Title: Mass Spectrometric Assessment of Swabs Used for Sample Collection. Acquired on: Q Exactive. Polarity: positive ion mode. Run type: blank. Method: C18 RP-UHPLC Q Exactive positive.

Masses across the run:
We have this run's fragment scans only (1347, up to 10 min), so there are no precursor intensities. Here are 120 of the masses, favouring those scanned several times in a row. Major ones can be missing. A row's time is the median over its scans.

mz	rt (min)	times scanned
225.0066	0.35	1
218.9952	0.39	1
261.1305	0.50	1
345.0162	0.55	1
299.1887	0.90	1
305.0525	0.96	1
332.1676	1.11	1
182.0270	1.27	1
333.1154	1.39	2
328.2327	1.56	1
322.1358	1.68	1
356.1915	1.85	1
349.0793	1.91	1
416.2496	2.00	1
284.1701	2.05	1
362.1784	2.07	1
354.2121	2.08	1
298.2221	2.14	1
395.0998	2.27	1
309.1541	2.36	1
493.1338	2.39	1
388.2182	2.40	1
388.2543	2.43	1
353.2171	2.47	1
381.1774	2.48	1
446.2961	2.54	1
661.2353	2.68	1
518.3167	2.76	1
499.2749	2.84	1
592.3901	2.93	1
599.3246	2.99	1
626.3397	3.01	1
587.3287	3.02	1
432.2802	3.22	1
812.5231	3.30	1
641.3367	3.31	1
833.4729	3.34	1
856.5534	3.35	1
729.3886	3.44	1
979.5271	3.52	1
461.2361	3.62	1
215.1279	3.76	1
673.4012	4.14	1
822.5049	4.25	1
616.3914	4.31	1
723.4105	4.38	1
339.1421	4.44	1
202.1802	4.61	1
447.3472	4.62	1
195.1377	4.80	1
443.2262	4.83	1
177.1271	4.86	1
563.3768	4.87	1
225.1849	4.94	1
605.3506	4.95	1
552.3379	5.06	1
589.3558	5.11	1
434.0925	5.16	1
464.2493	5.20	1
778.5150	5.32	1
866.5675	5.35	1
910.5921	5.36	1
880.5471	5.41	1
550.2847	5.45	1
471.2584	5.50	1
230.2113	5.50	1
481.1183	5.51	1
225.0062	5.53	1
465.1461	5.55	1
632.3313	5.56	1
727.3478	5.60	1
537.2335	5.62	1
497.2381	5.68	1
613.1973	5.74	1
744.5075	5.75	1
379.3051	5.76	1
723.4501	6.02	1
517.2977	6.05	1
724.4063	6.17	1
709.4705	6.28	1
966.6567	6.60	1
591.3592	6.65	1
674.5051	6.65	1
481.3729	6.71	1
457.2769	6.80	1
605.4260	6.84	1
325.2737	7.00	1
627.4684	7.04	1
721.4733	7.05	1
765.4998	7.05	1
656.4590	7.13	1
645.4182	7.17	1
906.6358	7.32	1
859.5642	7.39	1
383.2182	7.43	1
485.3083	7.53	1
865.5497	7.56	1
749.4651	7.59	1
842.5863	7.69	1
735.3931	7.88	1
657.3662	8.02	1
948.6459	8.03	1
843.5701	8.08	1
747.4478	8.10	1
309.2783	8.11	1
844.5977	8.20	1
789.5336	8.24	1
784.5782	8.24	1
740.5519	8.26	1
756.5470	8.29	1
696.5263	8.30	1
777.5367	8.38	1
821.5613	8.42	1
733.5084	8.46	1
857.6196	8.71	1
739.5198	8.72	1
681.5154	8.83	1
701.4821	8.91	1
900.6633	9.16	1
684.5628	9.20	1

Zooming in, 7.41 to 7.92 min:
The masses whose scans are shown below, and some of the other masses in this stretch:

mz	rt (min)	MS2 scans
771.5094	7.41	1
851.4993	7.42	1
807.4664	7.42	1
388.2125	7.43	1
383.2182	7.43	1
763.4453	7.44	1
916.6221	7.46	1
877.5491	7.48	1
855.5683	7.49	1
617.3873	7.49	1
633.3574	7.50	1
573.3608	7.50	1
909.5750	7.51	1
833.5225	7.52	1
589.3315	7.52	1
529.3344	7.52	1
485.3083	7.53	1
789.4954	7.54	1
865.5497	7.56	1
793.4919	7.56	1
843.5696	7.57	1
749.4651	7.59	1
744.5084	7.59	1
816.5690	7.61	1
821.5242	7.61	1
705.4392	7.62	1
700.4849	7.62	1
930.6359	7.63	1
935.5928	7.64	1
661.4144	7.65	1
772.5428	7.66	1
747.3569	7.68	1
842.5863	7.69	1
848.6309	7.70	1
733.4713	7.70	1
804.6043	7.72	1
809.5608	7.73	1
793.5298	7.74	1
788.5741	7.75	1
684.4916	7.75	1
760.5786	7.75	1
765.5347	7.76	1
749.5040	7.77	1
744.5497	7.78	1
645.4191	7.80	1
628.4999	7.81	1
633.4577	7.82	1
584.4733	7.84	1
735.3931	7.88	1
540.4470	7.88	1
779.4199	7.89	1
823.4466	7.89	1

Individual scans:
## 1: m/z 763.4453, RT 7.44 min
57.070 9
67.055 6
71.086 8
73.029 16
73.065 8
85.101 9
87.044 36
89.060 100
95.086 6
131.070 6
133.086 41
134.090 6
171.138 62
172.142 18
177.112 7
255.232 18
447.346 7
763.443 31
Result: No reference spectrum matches. No formula scored well. Small ions: 171.138 C10H19O2+, 131.070 C6H11O3+, 95.086 C7H11+, 89.060 C4H9O2+, 87.044 C4H7O2+, 85.101 C6H13+, 73.065 C4H9O+, 73.029 C3H5O2+, 71.086 C5H11+, 67.055 C5H7+, 57.070 C4H9+.

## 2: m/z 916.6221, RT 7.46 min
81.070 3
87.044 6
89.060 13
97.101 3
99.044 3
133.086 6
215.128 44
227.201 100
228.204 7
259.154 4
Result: C45H90NO17+; most likely C45H86O17 as [M+NH4]+. No structure assigned.
Peaks: 87.044 C4H7O2+ | 89.060 C4H9O2+ | 215.128 C11H19O4+ | 227.201 C14H27O2+ | 259.154 C13H23O5+
Possible structures for C45H86O17 [M+NH4]+ (probability): 0.15 CCCCCCCCCCCC(=O)OCCOCCOCCOCCOCCOCCOCCOCCOCCOCCOCCOCCOC(=O)CCCCCCCC(=O)O (in silico) | 0.85 something else

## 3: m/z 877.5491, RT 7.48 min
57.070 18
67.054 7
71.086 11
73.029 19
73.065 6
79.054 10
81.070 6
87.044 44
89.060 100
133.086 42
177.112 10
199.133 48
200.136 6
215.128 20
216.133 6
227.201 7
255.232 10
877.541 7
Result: Best ion formula, uncertain: C43H82NaO16+. This ion alone may not settle the call.
Peaks: 57.070 C4H9+ | 67.054 C5H7+ | 71.086 C5H11+ | 73.029 C3H5O2+ | 73.065 C4H9O+ | 79.054 C6H7+ | 81.070 C6H9+ | 87.044 C4H7O2+ | 89.060 C4H9O2+ | 199.133 C11H19O3+ | 215.128 C11H19O4+ | 227.201 C14H27O2+ | 255.232 C16H31O2+ | 877.541 C43H82NaO16+ precursor

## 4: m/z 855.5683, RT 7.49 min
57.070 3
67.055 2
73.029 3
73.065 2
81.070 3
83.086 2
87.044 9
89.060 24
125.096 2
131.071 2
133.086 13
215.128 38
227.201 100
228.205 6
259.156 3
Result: Best ion formula, uncertain: C41H84NaO16+. This ion alone may not settle the call.
Peaks: 87.044 C4H7O2+ | 89.060 C4H9O2+ | 215.128 C11H19O4+ | 227.201 C14H27O2+

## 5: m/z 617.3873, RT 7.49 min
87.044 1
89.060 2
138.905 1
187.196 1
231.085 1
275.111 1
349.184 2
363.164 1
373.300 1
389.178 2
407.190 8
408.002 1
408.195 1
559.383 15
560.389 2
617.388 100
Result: C30H58NaO11+; most likely C30H58O11 as [M+Na]+. No structure assigned.
Peaks: 87.044 C4H7O2+ | 89.060 C4H9O2+ | 231.085 C8H16NaO6+ | 275.111 C10H20NaO7+ | 349.184 C14H30NaO8+ | 389.178 C16H30NaO9+ | 407.190 C16H32NaO10+ | 617.388 C30H58NaO11+ precursor
Possible structures for C30H58O11 [M+Na]+ (probability): 0.22 CCCCCCCCCCCCCC(=O)OCCOCCOCCOCCOCCOCCOCCOCC(=O)O (in silico) | 0.78 something else

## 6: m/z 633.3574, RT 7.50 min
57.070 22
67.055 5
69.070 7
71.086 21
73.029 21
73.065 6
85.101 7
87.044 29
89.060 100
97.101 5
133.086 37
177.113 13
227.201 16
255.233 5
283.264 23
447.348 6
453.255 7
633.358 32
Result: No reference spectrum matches. Formula candidates: C34H53N2O7S+, score 0.22. Small ions: 97.101 C7H13+, 89.060 C4H9O2+, 87.044 C4H7O2+, 85.101 C6H13+, 73.065 C4H9O+, 73.029 C3H5O2+, 71.086 C5H11+, 69.070 C5H9+, 67.055 C5H7+, 57.070 C4H9+.

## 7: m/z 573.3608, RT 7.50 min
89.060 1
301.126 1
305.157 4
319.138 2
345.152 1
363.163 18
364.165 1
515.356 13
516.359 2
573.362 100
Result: C28H54NaO10+; most likely C28H54O10 as [M+Na]+. No structure assigned.
Peaks: 89.060 C4H9O2+ | 301.126 C12H22NaO7+ | 305.157 C12H26NaO7+ | 345.152 C14H26NaO8+ | 363.163 C14H28NaO9+ | 515.356 C26H52NaO8+ | 573.362 C28H54NaO10+ precursor
Possible structures for C28H54O10 [M+Na]+ (probability): 0.22 CCCCCCCCCCCCCC(=O)OCCOCCOCCOCCOCCOCCOCC(=O)O (in silico) | 0.78 something else

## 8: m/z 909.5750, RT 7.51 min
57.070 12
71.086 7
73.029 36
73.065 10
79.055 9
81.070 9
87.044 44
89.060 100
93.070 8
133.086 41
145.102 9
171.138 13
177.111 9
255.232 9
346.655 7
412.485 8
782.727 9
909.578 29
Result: C44H86NaO17+; most likely C44H86O17 as [M+Na]+. No structure assigned. This ion alone may not settle the call.
Peaks: 57.070 C4H9+ | 71.086 C5H11+ | 73.029 C3H5O2+ | 73.065 C4H9O+ | 79.055 C6H7+ | 81.070 C6H9+ | 87.044 C4H7O2+ | 89.060 C4H9O2+ | 93.070 C7H9+ | 145.102 C11H13+ | 171.138 C10H19O2+ | 255.232 C16H31O2+ | 909.578 C44H86NaO17+ precursor

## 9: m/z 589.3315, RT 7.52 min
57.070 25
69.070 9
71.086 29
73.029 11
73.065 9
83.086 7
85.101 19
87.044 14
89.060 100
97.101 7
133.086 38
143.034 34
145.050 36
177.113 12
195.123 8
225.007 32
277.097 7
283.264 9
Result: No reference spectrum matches. No formula scored well. Small ions: 145.050 C6H9O4+, 97.101 C7H13+, 89.060 C4H9O2+, 87.044 C4H7O2+, 85.101 C6H13+, 83.086 C6H11+, 73.065 C4H9O+, 73.029 C3H5O2+, 71.086 C5H11+, 69.070 C5H9+, 57.070 C4H9+.

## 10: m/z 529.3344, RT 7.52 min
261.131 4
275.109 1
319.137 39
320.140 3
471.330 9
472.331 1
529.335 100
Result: C26H50NaO9+; most likely C26H50O9 as [M+Na]+. No structure assigned.
Peaks: 261.131 C10H22NaO6+ | 319.137 C12H24NaO8+ | 471.330 C24H48NaO7+ | 529.335 C26H50NaO9+ precursor
Possible structures for C26H50O9 [M+Na]+ (probability): 0.21 CCCCCCCCCCCCCC(=O)OCCOCCOCCOCCOCCOCC(=O)O (in silico) | 0.79 something else

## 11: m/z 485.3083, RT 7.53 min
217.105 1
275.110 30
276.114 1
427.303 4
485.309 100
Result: C24H46NaO8+; most likely C24H46O8 as [M+Na]+. No structure assigned.
Peaks: 275.110 C10H20NaO7+ | 427.303 C22H44NaO6+ | 485.309 C24H46NaO8+ precursor
Possible structures for C24H46O8 [M+Na]+ (probability): 0.21 CCCCCCCCCCCCCC(=O)OCCOCCOCCOCCOCC(=O)O (in silico) | 0.79 something else

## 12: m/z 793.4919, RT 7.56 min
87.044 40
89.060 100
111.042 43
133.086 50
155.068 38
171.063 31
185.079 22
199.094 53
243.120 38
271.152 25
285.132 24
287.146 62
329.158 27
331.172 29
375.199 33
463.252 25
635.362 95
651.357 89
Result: Best ion formula, uncertain: C38H74NaO15+. This ion alone may not settle the call.
Peaks: 87.044 C4H7O2+ | 89.060 C4H9O2+ | 111.042 C4H8NaO2+ | 155.068 C6H12NaO3+ | 171.063 C6H12NaO4+ | 185.079 C7H14NaO4+ | 199.094 C8H16NaO4+ | 243.120 C10H20NaO5+ | 271.152 C12H24NaO5+ | 285.132 C12H22NaO6+ | 287.146 C12H24NaO6+ | 329.158 C14H26NaO7+ | 331.172 C14H28NaO7+ | 375.199 C16H32NaO8+ | 463.252 C20H40NaO10+ | 635.362 C29H56NaO13+ | 651.357 C29H56NaO14+

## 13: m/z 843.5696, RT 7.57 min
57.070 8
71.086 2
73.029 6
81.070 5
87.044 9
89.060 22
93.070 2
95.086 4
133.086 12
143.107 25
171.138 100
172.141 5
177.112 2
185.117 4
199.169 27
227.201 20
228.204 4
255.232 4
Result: Best ion formula, uncertain: C42H83O16+. This ion alone may not settle the call.
Peaks: 57.070 C4H9+ | 73.029 C3H5O2+ | 81.070 C6H9+ | 87.044 C4H7O2+ | 89.060 C4H9O2+ | 95.086 C7H11+ | 143.107 C8H15O2+ | 171.138 C10H19O2+ | 199.169 C12H23O2+ | 227.201 C14H27O2+

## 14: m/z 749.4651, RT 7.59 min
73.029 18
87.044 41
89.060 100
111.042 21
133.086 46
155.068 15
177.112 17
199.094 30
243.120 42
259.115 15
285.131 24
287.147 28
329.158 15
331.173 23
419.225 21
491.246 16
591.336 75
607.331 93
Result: C36H70NaO14+; most likely C36H70O14 as [M+Na]+. No structure assigned. A better scan would help confirm this.
Peaks: 73.029 C3H5O2+ | 87.044 C4H7O2+ | 89.060 C4H9O2+ | 111.042 C4H8NaO2+ | 155.068 C6H12NaO3+ | 199.094 C8H16NaO4+ | 243.120 C10H20NaO5+ | 259.115 C10H20NaO6+ | 285.131 C12H22NaO6+ | 287.147 C12H24NaO6+ | 329.158 C14H26NaO7+ | 331.173 C14H28NaO7+ | 419.225 C18H36NaO9+ | 491.246 C21H40NaO11+ | 591.336 C27H52NaO12+ | 607.331 C27H52NaO13+
Possible structures for C36H70O14 [M+Na]+ (probability): 0.09 CCCCCCCCC1OOC(CCCCCCCC(=O)OCCOCCOCCOCCOCCOCCOCCOCCOCCO)O1 (in silico) | 0.03 C=CCOCCOCCOCCOCCOCCOCCOCCOCCOCCOCCOCCOCCOC(=O)CCCCCCCC | 0.88 something else

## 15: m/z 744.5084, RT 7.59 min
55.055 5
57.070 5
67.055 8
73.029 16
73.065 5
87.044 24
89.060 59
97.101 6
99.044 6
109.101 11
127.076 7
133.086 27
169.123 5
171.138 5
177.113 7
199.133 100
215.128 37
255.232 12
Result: Comes out with scan 14, and together they fit one molecule, C36H70O14, as [M+Na]+ there and [M+NH4]+ here. So this ion is probably C36H74NO14+.
Peaks: 55.055 C4H7+ | 57.070 C4H9+ | 67.055 C5H7+ | 73.029 C3H5O2+ | 73.065 C4H9O+ | 87.044 C4H7O2+ | 89.060 C4H9O2+ | 97.101 C7H13+ | 99.044 C5H7O2+ | 109.101 C8H13+ | 127.076 C7H11O2+ | 169.123 C10H17O2+ | 171.138 C10H19O2+ | 199.133 C11H19O3+ | 215.128 C11H19O4+ | 255.232 C16H31O2+

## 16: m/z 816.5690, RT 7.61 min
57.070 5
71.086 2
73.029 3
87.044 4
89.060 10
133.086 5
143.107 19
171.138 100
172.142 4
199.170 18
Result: C40H82NO15+; most likely C40H78O15 as [M+NH4]+. No structure assigned.
Peaks: 57.070 C4H9+ | 89.060 C4H9O2+ | 143.107 C8H15O2+ | 171.138 C10H19O2+ | 199.170 C12H23O2+
Possible structures for C40H78O15 [M+NH4]+ (probability): 0.43 CCCCCCCC(=O)OCCOCCOCCOCCOCCOCCOCCOCCOCCOCCOCCOCCOC(=O)CCCCCCC | 0.12 CCCCCCCCCC(=O)OCCOCCOCCOCCOCCOCCOCCOCCOCCOCCOCCOCCOC(=O)CCCCC | 0.11 CCCCC(CC)C(=O)OCCOCCOCCOCCOCCOCCOCCOCCOCCOCCOCCOCCOC(=O)C(CC)CCCC | 0.09 CCCCCCCC(=O)OCCOCCOCCOCCOCCOCCOCCOCCOCCOCCOCCOCCOC(=O)C(CC)CCCC | 0.25 something else

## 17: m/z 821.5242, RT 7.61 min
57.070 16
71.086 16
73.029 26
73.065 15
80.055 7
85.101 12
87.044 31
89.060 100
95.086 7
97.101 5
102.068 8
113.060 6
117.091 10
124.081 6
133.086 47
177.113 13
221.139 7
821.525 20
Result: Elutes with scan 16, and the two masses fit one molecule, C40H78O15, as [M+NH4]+ there and [M+Na]+ here. [M+Na]+ of C40H78O15; a weak lead is CCCCCCCC(=O)OCCOCCOCCOCCOCCOCCOCCOCCOCCOCCOCCOCCOC(=O)CCCCCCC or something close to it. This ion alone may not settle the call.
Peaks: 57.070 C4H9+ | 71.086 C5H11+ | 73.029 C3H5O2+ | 73.065 C4H9O+ | 85.101 C6H13+ | 87.044 C4H7O2+ | 89.060 C4H9O2+ | 95.086 C7H11+ | 97.101 C7H13+ | 113.060 C6H9O2+ | 117.091 C6H13O2+ | 221.139 C10H21O5+ | 821.525 C40H78NaO15+ precursor

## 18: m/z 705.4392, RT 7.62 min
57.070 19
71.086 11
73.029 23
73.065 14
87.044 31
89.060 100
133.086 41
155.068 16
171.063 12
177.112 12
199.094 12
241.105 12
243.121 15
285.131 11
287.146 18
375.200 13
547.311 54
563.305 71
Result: C34H66NaO13+; most likely C34H66O13 as [M+Na]+. No structure assigned.
Peaks: 57.070 C4H9+ | 71.086 C5H11+ | 73.029 C3H5O2+ | 73.065 C4H9O+ | 87.044 C4H7O2+ | 89.060 C4H9O2+ | 155.068 C6H12NaO3+ | 171.063 C6H12NaO4+ | 199.094 C8H16NaO4+ | 241.105 C10H18NaO5+ | 243.121 C10H20NaO5+ | 285.131 C12H22NaO6+ | 287.146 C12H24NaO6+ | 375.200 C16H32NaO8+ | 547.311 C25H48NaO11+ | 563.305 C25H48NaO12+
Possible structures for C34H66O13 [M+Na]+ (probability): 0.12 CCCCCCCCC1OOC(CCCCCCCC(=O)OCCOCCOCCOCCOCCOCCOCCOCCO)O1 (in silico) | 0.05 C=CCOCCOCCOCCOCCOCCOCCOCCOCCOCCOCCOCCOC(=O)CCCCCCCC | 0.83 something else

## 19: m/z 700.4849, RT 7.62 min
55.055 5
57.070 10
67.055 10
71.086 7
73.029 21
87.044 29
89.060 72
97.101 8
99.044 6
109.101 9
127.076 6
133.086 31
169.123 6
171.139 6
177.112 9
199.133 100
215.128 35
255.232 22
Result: Comes out with scan 18, and together they fit one molecule, C34H66O13, as [M+Na]+ there and [M+NH4]+ here. That would make the ion C34H70NO13+.
Peaks: 55.055 C4H7+ | 57.070 C4H9+ | 67.055 C5H7+ | 71.086 C5H11+ | 73.029 C3H5O2+ | 87.044 C4H7O2+ | 89.060 C4H9O2+ | 97.101 C7H13+ | 99.044 C5H7O2+ | 109.101 C8H13+ | 127.076 C7H11O2+ | 169.123 C10H17O2+ | 171.139 C10H19O2+ | 199.133 C11H19O3+ | 215.128 C11H19O4+ | 255.232 C16H31O2+

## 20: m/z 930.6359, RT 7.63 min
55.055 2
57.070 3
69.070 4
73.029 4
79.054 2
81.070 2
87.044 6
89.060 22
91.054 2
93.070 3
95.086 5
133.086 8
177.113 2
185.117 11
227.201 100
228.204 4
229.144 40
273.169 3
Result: C46H92NO17+; most likely C46H88O17 as [M+NH4]+. No structure assigned.
Peaks: 69.070 C5H9+ | 73.029 C3H5O2+ | 87.044 C4H7O2+ | 89.060 C4H9O2+ | 95.086 C7H11+ | 185.117 C10H17O3+ | 227.201 C14H27O2+ | 229.144 C12H21O4+
Possible structures for C46H88O17 [M+NH4]+ (probability): 0.21 CCCCCCCCCCCC(=O)OCCOCCOCCOCCOCCOCCOCCOCCOCCOCCOCCOCCOC(=O)CCCCCCCCC(=O)O (in silico) | 0.79 something else

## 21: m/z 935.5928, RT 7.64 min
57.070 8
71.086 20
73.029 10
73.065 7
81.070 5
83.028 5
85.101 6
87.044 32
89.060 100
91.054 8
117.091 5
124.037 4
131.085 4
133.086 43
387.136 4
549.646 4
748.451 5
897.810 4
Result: Appears at about the same time as scan 20, and the two masses fit one molecule, C46H88O17, as [M+NH4]+ there and [M+Na]+ here. The ion is then C46H88NaO17+.
Peaks: 57.070 C4H9+ | 71.086 C5H11+ | 73.029 C3H5O2+ | 73.065 C4H9O+ | 81.070 C6H9+ | 85.101 C6H13+ | 87.044 C4H7O2+ | 89.060 C4H9O2+ | 91.054 C7H7+ | 117.091 C6H13O2+ | 131.085 C10H11+

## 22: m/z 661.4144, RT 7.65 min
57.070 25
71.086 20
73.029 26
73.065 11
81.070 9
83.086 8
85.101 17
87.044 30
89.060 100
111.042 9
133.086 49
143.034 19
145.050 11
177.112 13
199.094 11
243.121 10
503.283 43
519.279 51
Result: Best ion formula, uncertain: C32H62NaO12+. This ion alone may not settle the call.
Peaks: 57.070 C4H9+ | 71.086 C5H11+ | 73.029 C3H5O2+ | 73.065 C4H9O+ | 81.070 C6H9+ | 83.086 C6H11+ | 85.101 C6H13+ | 87.044 C4H7O2+ | 89.060 C4H9O2+ | 111.042 C4H8NaO2+ | 143.034 C6H7O4+ | 145.050 C6H9O4+ | 199.094 C8H16NaO4+ | 243.121 C10H20NaO5+ | 503.283 C23H44NaO10+ | 519.279 C23H44NaO11+

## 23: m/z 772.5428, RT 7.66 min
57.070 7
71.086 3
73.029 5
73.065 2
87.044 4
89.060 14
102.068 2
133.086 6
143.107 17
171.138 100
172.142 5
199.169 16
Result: [M+NH4]+ of C38H74O14; a weak lead is CCCCCCCC(=O)OCCOCCOCCOCCOCCOCCOCCOCCOCCOCCOCCOC(=O)CCCCCCC or something close to it.
Peaks: 57.070 C4H9+ | 73.029 C3H5O2+ | 89.060 C4H9O2+ | 143.107 C8H15O2+ | 171.138 C10H19O2+ | 199.169 C12H23O2+
Possible structures for C38H74O14 [M+NH4]+ (probability): 0.28 CCCCCCCC(=O)OCCOCCOCCOCCOCCOCCOCCOCCOCCOCCOCCOC(=O)CCCCCCC | 0.24 CCCCCCCCCC(=O)OCCOCCOCCOCCOCCOCCOCCOCCOCCOCCOCCOC(=O)CCCCC | 0.14 CCCCCCCC(=O)OCCOCCOCCOCCOCCOCCOCCOCCOCCOCCOCCOC(=O)C(CC)CCCC | 0.05 CCCCC(CC)C(=O)OCCOCCOCCOCCOCCOCCOCCOCCOCCOCCOCCOC(=O)C(CC)CCCC | 0.29 something else

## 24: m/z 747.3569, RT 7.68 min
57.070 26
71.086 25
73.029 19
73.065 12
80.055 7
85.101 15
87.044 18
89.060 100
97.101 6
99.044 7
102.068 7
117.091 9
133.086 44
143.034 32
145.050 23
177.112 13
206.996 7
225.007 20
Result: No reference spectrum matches. No formula scored well. Small ions: 145.050 C6H9O4+, 143.034 C6H7O4+, 117.091 C6H13O2+, 99.044 C5H7O2+, 97.101 C7H13+, 89.060 C4H9O2+, 87.044 C4H7O2+, 85.101 C6H13+, 73.065 C4H9O+, 73.029 C3H5O2+, 71.086 C5H11+, 57.070 C4H9+.

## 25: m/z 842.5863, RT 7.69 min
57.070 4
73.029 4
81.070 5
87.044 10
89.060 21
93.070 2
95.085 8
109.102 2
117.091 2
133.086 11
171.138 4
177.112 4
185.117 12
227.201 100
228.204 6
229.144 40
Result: C42H84NO15+; most likely C42H80O15 as [M+NH4]+. No structure assigned.
Peaks: 57.070 C4H9+ | 81.070 C6H9+ | 87.044 C4H7O2+ | 89.060 C4H9O2+ | 95.085 C7H11+ | 185.117 C10H17O3+ | 227.201 C14H27O2+ | 229.144 C12H21O4+
Possible structures for C42H80O15 [M+NH4]+ (probability): 0.18 CCCCCCCCCCCC(=O)OCCOCCOCCOCCOCCOCCOCCOCCOCCOCCOC(=O)CCCCCCCCC(=O)O (in silico) | 0.82 something else

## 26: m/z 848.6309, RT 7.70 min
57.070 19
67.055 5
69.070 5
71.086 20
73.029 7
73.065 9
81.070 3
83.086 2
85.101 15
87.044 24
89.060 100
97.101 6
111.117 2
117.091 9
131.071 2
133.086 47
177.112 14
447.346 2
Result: C42H90NO15+; most likely C42H86O15 as [M+NH4]+. No structure assigned. Class: Organooxygen compounds.
Peaks: 57.070 C4H9+ | 67.055 C5H7+ | 69.070 C5H9+ | 71.086 C5H11+ | 73.029 C3H5O2+ | 73.065 C4H9O+ | 85.101 C6H13+ | 87.044 C4H7O2+ | 89.060 C4H9O2+ | 97.101 C7H13+ | 117.091 C6H13O2+

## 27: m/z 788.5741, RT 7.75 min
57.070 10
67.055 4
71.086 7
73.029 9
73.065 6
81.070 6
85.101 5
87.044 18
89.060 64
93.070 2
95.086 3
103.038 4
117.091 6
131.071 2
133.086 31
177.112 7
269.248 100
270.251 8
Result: Best ion formula, uncertain: C39H82NO14+.
Peaks: 57.070 C4H9+ | 67.055 C5H7+ | 71.086 C5H11+ | 73.029 C3H5O2+ | 73.065 C4H9O+ | 81.070 C6H9+ | 85.101 C6H13+ | 87.044 C4H7O2+ | 89.060 C4H9O2+ | 117.091 C6H13O2+ | 269.248 C17H33O2+
Possible structures for C39H78O14 [M+NH4]+ (probability): 0.47 CCCCCCCCCCCCCCC(=O)OCCOCCOCCOCCOCCOCCOCCOCCOCCOCCOCCOCCO | 0.53 something else

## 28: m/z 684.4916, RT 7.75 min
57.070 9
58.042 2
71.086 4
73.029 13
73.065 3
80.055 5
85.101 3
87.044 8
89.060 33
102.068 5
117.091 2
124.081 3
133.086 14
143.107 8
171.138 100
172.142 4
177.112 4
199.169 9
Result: [M+NH4]+ of C34H66O12; a weak lead is CCCCCCCC(=O)OCCOCCOCCOCCOCCOCCOCCOCCOCCOC(=O)CCCCCCC or something close to it.
Peaks: 57.070 C4H9+ | 71.086 C5H11+ | 73.029 C3H5O2+ | 87.044 C4H7O2+ | 89.060 C4H9O2+ | 143.107 C8H15O2+ | 171.138 C10H19O2+ | 199.169 C12H23O2+
Possible structures for C34H66O12 [M+NH4]+ (probability): 0.43 CCCCCCCC(=O)OCCOCCOCCOCCOCCOCCOCCOCCOCCOC(=O)CCCCCCC | 0.36 CCCCCCCCCC(=O)OCCOCCOCCOCCOCCOCCOCCOCCOCCOC(=O)CCCCC | 0.03 CCCCCCCC(=O)OCCOCCOCCOCCOCCOCCOCCOCCOCCOC(=O)C(CC)CCCC | 0.18 something else

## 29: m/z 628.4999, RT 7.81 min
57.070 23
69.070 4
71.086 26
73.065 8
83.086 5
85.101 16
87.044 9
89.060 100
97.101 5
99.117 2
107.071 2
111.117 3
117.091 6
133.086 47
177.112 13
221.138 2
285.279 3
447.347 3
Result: Level 3: related to the [M+NH4]+ ion of Polidocanol, CCCCCCCCCCCCOCCOCCOCCOCCOCCOCCOCCOCCOCCO, with +C2H4 (+28.0313 Da). Likely C32H66O10, observed as [M+NH4]+. Suggests C2H4 more (chain two carbons longer, or two methyls).
Peaks: 57.070 C4H9+ | 69.070 C5H9+ | 71.086 C5H11+ | 73.065 C4H9O+ | 83.086 C6H11+ | 85.101 C6H13+ | 87.044 C4H7O2+ | 89.060 C4H9O2+ | 97.101 C7H13+ | 99.117 C7H15+ | 107.071 C4H11O3+ | 111.117 C8H15+ | 117.091 C6H13O2+ | 221.138 C10H21O5+ | 285.279 C18H37O2+

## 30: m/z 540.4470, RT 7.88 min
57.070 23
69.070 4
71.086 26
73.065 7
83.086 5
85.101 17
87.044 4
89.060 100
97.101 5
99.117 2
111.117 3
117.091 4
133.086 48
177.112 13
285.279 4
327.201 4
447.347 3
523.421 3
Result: C28H62NO8+; most likely C28H58O8 as [M+NH4]+. No structure assigned.
Peaks: 57.070 C4H9+ | 69.070 C5H9+ | 71.086 C5H11+ | 73.065 C4H9O+ | 83.086 C6H11+ | 85.101 C6H13+ | 87.044 C4H7O2+ | 97.101 C7H13+ | 117.091 C6H13O2+ | 327.201 C14H31O8+
Possible structures for C28H58O8 [M+NH4]+ (probability): 0.48 CCCCCCCCCCCCCCOCCOCCOCCOCCOCCOCCOCCO | 0.52 something else

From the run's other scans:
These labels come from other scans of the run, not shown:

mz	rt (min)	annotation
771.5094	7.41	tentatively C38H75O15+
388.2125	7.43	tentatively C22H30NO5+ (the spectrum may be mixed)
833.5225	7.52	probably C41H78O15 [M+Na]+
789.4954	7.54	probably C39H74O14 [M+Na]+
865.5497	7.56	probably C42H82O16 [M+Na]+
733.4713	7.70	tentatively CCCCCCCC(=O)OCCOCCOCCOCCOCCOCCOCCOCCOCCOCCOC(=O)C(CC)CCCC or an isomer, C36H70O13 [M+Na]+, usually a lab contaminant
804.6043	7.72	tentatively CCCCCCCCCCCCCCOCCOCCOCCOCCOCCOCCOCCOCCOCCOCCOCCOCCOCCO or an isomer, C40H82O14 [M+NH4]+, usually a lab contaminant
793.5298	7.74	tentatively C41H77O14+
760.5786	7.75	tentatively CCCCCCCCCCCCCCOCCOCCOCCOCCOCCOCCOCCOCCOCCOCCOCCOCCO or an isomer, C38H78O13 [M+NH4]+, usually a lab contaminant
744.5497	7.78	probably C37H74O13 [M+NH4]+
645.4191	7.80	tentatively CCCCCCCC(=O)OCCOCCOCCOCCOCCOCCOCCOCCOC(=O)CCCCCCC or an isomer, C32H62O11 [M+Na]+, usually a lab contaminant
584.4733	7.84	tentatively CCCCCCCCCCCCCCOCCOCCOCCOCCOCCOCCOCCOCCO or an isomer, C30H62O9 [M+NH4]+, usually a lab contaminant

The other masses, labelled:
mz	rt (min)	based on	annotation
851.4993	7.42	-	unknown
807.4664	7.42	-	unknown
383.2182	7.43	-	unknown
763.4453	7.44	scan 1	unknown
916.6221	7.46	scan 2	probably C45H86O17 [M+NH4]+
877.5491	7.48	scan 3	tentatively C43H82NaO16+
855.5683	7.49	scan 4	tentatively C41H84NaO16+
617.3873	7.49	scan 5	probably C30H58O11 [M+Na]+, in a PEG-type series, so probably a contaminant
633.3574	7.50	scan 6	unknown
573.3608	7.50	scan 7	probably C28H54O10 [M+Na]+, in a PEG-type series, so probably a contaminant
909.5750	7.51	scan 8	probably C44H86O17 [M+Na]+
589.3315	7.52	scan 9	unknown
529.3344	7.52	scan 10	probably C26H50O9 [M+Na]+, in a PEG-type series, so probably a contaminant
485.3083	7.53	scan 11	probably C24H46O8 [M+Na]+, in a PEG-type series, so probably a contaminant
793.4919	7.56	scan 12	tentatively C38H74NaO15+, in a PEG-type series, so probably a contaminant
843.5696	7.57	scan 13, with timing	probably [M+H]+ of the molecule that gives 865.5497 (C42H82O16)
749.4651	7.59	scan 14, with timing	probably [M+Na]+ of the molecule that gives 744.5084 (C36H70O14)
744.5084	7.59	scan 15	probably C36H70O14 [M+NH4]+
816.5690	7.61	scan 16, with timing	probably [M+NH4]+ of the molecule that gives 821.5242 (C40H78O15), usually a lab contaminant
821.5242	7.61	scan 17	tentatively CCCCCCCC(=O)OCCOCCOCCOCCOCCOCCOCCOCCOCCOCCOCCOCCOC(=O)CCCCCCC or an isomer, C40H78O15 [M+Na]+, usually a lab contaminant
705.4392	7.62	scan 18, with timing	probably [M+Na]+ of the molecule that gives 700.4849 (C34H66O13)
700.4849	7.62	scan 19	probably C34H66O13 [M+NH4]+
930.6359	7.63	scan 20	probably C46H88O17 [M+NH4]+
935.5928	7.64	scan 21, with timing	probably [M+Na]+ of the molecule that gives 930.6359 (C46H88O17)
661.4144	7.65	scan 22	tentatively C32H62NaO12+, in a PEG-type series, so probably a contaminant
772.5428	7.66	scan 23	tentatively CCCCCCCC(=O)OCCOCCOCCOCCOCCOCCOCCOCCOCCOCCOCCOC(=O)CCCCCCC or an isomer, C38H74O14 [M+NH4]+, usually a lab contaminant
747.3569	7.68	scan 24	unknown
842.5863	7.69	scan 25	probably C42H80O15 [M+NH4]+
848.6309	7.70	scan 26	probably C42H86O15 [M+NH4]+
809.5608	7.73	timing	probably [M+Na]+ of the molecule that gives 804.6043 (C40H82O14), usually a lab contaminant
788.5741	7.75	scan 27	tentatively C39H82NO14+
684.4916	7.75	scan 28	tentatively CCCCCCCC(=O)OCCOCCOCCOCCOCCOCCOCCOCCOCCOC(=O)CCCCCCC or an isomer, C34H66O12 [M+NH4]+, usually a lab contaminant
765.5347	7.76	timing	probably [M+Na]+ of the molecule that gives 760.5786 (C38H78O13), usually a lab contaminant
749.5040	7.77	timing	probably [M+Na]+ of the molecule that gives 744.5497 (C37H74O13)
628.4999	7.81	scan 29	probably C32H66O10 [M+NH4]+
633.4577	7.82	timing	probably [M+Na]+ of the molecule that gives 628.4999 (C32H66O10)
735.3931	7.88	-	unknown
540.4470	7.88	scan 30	probably C28H58O8 [M+NH4]+
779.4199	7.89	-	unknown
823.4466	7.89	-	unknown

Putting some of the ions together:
- At 7.56 min, 2 masses probably come from one molecule, C42H82O16: 865.5497 [M+Na]+ and 843.5696 [M+H]+.
- At 7.59 min, 2 masses probably come from one molecule, C36H70O14: 744.5084 [M+NH4]+ and 749.4651 [M+Na]+.
- At 7.61 min, 2 masses probably come from one molecule, tentatively CCCCCCCC(=O)OCCOCCOCCOCCOCCOCCOCCOCCOCCOCCOCCOCCOC(=O)CCCCCCC or an isomer (C40H78O15), usually a lab contaminant: 821.5242 [M+Na]+ and 816.5690 [M+NH4]+.
- At 7.62 min, 2 masses probably come from one molecule, C34H66O13: 700.4849 [M+NH4]+ and 705.4392 [M+Na]+.
- At 7.63 min, 2 masses probably come from one molecule, C46H88O17: 930.6359 [M+NH4]+ and 935.5928 [M+Na]+.
- At 7.72 min, 2 masses probably come from one molecule, tentatively CCCCCCCCCCCCCCOCCOCCOCCOCCOCCOCCOCCOCCOCCOCCOCCOCCOCCO or an isomer (C40H82O14), usually a lab contaminant: 804.6043 [M+NH4]+ and 809.5608 [M+Na]+.
- At 7.75 min, 2 masses probably come from one molecule, tentatively CCCCCCCCCCCCCCOCCOCCOCCOCCOCCOCCOCCOCCOCCOCCOCCOCCO or an isomer (C38H78O13), usually a lab contaminant: 760.5786 [M+NH4]+ and 765.5347 [M+Na]+.
- At 7.78 min, 2 masses probably come from one molecule, C37H74O13: 744.5497 [M+NH4]+ and 749.5040 [M+Na]+.
- At 7.81 min, 2 masses probably come from one molecule, C32H66O10: 628.4999 [M+NH4]+ and 633.4577 [M+Na]+.